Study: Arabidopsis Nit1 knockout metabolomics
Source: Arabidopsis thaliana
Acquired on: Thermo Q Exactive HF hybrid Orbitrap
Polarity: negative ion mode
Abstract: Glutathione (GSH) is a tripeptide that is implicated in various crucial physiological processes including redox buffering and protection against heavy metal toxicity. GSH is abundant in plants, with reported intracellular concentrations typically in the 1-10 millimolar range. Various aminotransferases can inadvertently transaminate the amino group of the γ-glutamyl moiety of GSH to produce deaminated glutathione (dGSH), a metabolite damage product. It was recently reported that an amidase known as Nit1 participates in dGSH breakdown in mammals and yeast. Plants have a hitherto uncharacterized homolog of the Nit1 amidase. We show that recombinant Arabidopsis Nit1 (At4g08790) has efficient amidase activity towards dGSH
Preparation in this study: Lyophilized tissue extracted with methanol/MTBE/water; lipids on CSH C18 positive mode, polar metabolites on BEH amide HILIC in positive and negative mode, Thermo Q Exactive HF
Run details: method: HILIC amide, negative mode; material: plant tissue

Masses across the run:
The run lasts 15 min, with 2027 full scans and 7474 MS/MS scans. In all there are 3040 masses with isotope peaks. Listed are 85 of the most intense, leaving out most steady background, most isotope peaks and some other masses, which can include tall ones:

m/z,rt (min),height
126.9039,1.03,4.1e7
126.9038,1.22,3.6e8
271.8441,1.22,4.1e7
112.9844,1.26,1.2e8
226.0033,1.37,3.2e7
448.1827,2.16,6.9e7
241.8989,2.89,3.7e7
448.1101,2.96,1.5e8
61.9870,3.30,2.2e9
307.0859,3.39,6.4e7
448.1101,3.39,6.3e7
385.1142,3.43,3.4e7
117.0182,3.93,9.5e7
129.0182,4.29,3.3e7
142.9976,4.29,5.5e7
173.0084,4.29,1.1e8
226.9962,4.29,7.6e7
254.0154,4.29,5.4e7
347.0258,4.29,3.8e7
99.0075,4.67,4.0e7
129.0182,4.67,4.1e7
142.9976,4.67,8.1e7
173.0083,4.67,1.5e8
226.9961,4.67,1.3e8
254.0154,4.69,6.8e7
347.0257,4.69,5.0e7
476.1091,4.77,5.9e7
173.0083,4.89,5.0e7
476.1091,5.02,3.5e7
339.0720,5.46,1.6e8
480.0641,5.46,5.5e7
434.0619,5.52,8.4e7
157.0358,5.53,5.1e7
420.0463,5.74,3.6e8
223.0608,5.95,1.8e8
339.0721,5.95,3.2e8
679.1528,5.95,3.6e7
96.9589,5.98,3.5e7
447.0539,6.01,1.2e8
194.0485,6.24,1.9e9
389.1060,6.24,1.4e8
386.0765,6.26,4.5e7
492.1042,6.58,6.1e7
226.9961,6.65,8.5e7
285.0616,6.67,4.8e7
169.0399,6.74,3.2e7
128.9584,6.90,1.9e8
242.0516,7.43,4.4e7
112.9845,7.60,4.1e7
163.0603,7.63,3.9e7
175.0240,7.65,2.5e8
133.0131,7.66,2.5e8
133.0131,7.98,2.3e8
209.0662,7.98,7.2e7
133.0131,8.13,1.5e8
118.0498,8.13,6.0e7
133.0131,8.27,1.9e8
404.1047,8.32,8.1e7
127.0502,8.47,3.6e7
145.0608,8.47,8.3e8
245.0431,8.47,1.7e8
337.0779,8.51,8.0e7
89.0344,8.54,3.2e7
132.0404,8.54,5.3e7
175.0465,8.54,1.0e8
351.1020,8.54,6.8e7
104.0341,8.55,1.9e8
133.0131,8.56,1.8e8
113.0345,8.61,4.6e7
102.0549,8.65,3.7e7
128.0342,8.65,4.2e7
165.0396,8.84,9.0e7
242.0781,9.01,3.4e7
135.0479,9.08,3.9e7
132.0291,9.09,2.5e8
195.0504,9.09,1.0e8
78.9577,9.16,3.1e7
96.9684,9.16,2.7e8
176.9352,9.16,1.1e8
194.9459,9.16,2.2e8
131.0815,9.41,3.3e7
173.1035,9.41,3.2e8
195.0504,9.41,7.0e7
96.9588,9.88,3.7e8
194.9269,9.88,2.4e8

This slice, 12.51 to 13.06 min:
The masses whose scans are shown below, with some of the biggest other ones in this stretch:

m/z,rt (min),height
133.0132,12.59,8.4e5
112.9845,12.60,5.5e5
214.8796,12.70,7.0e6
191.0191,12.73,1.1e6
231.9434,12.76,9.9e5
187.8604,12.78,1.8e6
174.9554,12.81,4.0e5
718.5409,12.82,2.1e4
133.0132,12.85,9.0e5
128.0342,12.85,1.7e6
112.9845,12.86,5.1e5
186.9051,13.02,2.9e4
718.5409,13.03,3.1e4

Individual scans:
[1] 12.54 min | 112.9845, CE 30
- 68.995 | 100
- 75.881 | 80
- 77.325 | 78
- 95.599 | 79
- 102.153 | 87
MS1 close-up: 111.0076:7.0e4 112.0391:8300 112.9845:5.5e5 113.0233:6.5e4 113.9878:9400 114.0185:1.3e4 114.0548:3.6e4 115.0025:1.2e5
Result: Ion formula C2F3O2-; adduct and structure open. This scan alone may not settle the call. Much of the strong signal is not assigned to this ion.

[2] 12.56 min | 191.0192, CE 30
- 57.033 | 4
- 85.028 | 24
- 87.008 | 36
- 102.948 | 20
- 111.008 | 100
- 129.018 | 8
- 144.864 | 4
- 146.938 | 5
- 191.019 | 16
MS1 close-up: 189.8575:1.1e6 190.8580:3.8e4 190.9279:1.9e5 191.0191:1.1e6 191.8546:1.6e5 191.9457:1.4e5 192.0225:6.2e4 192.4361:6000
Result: C6H8O7, seen as [M-H]-. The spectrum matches Citric acid, OC(=O)CC(O)(CC(=O)O)C(=O)O (MSI level 2). Regioisomers cannot be ruled out by MS2. Class: Organic acids and derivatives / Carboxylic acids and derivatives.
Assigned peaks:
- 57.033: C3H5O-
- 85.028: C4H5O2-
- 87.008: C3H3O3-
- 111.008: C5H3O3-
- 129.018: C5H5O4-
- 191.019: C6H7O7- precursor

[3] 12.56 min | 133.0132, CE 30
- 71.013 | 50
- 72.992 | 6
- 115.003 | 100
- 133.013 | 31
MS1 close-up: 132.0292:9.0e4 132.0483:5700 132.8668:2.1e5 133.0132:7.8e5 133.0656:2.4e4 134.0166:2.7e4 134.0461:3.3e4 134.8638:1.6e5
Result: Ion formula C4H5O5-; adduct and structure open.
Assigned peaks:
- 71.013: C3H3O2-
- 72.992: C2HO3-
- 115.003: C4H3O4-
- 133.013: C4H5O5- precursor

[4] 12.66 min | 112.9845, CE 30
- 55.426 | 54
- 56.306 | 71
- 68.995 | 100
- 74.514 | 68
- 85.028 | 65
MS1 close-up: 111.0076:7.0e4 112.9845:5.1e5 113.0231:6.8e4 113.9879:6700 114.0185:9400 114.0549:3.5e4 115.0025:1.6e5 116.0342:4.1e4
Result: Ion formula C2F3O2-; adduct and structure open. This scan alone may not settle the call. Much of the strong signal is not assigned to this ion.

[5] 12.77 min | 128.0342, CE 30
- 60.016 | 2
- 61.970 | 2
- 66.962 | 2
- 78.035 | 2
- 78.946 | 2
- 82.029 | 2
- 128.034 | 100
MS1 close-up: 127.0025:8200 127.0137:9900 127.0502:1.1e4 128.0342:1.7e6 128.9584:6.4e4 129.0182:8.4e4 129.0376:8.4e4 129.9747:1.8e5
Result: Ion formula probably C5H6NO3-. This scan alone may not settle the call.

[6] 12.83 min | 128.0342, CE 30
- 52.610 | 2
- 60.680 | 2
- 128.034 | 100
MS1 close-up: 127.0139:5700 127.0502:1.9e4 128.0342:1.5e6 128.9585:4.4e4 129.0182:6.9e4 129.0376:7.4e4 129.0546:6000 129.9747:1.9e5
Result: Ion formula probably C5H6NO3-. This scan alone may not settle the call.

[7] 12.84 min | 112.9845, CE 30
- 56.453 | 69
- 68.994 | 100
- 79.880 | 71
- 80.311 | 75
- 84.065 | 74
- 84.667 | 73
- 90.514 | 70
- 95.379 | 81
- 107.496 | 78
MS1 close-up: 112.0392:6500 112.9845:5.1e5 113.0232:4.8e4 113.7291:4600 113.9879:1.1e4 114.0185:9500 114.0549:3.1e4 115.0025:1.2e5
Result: [M-H]- of C2HF3O2; best candidate, uncertain: Trifluoroacetic acid, O=C(O)C(F)(F)F. Much of the strong signal is not assigned to this ion.

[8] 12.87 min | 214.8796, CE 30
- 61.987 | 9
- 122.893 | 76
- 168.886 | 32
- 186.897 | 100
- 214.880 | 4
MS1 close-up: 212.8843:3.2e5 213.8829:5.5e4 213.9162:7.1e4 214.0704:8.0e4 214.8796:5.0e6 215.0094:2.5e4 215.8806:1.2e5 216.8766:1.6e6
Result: Reads as inorganic or metal-containing ion.

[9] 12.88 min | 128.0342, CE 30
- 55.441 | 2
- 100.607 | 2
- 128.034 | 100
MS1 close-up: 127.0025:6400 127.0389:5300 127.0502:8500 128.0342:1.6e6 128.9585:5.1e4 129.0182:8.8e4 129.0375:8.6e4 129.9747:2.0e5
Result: Ion formula probably C5H6NO3-. This scan alone may not settle the call.

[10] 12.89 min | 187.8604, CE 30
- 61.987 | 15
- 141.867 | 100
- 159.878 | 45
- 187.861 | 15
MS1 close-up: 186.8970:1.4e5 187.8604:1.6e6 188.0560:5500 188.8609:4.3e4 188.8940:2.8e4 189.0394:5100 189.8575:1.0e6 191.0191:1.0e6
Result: Reads as inorganic or metal-containing ion.

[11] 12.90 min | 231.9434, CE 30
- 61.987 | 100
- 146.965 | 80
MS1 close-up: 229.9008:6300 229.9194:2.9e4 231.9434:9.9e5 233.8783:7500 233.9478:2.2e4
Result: Reads as inorganic or metal-containing ion.

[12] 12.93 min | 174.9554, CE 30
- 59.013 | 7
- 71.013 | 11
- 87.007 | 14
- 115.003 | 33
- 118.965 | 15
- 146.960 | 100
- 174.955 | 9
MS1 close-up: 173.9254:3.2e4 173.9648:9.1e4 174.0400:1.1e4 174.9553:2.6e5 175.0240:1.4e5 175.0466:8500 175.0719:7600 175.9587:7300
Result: Reads as inorganic or metal-containing ion.

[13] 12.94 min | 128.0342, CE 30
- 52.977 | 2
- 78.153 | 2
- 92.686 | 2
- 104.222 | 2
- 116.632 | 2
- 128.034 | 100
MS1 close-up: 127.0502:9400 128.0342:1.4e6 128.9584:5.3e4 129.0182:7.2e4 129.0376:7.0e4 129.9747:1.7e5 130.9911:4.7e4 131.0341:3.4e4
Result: Ion formula probably C5H6NO3-. This scan alone may not settle the call.

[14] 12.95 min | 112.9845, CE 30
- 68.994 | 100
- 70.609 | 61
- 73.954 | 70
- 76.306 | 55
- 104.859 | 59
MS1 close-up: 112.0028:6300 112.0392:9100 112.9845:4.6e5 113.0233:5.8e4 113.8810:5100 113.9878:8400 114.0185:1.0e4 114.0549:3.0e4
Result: [M-H]- of C2HF3O2; best candidate, uncertain: Trifluoroacetic acid, O=C(O)C(F)(F)F. Much of the strong signal is not assigned to this ion.

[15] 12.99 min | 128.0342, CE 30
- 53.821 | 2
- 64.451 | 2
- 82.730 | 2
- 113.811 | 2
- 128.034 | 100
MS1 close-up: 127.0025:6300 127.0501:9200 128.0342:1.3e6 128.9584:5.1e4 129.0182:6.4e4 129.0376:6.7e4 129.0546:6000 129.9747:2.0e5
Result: Ion formula C5H6NO3-; adduct and structure open. This scan alone may not settle the call.

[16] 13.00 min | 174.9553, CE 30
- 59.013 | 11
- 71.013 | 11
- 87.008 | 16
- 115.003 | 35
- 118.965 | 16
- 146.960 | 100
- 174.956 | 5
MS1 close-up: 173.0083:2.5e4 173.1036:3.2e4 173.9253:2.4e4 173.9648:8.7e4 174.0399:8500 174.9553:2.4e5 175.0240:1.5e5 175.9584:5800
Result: Reads as inorganic or metal-containing ion.

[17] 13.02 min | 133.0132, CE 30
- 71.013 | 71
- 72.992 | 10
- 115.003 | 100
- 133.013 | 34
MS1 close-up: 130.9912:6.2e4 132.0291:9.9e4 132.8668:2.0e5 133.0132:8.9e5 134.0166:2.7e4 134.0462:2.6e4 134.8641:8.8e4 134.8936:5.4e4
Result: Ion formula C4H5O5-; adduct and structure open.
Assigned peaks:
- 71.013: C3H3O2-
- 72.992: C2HO3-
- 115.003: C4H3O4-
- 133.013: C4H5O5- precursor

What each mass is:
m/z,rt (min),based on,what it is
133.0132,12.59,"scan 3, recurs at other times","C4H5O5- (perhaps background, or a peak's tail)"
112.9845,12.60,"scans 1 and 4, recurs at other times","probably C2F3O2- (the spectrum may be mixed) (perhaps background, or a peak's tail)"
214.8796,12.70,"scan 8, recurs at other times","probably an inorganic or metal-containing ion (perhaps background, or a peak's tail)"
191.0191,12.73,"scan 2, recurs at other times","putatively Citric acid, C6H8O7 [M-H]- (perhaps background, or a peak's tail)"
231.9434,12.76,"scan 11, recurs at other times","probably an inorganic or metal-containing ion (perhaps background, or a peak's tail)"
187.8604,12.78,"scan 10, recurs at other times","probably an inorganic or metal-containing ion (perhaps background, or a peak's tail)"
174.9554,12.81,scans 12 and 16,probably an inorganic or metal-containing ion
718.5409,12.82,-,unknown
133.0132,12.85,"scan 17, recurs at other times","C4H5O5- (perhaps background, or a peak's tail)"
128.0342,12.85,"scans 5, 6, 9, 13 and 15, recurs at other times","tentatively C5H6NO3- (perhaps background, or a peak's tail)"
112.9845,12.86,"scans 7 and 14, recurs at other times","tentatively Trifluoroacetic acid, C2HF3O2 [M-H]- (the spectrum may be mixed), usually a lab contaminant (perhaps background, or a peak's tail)"
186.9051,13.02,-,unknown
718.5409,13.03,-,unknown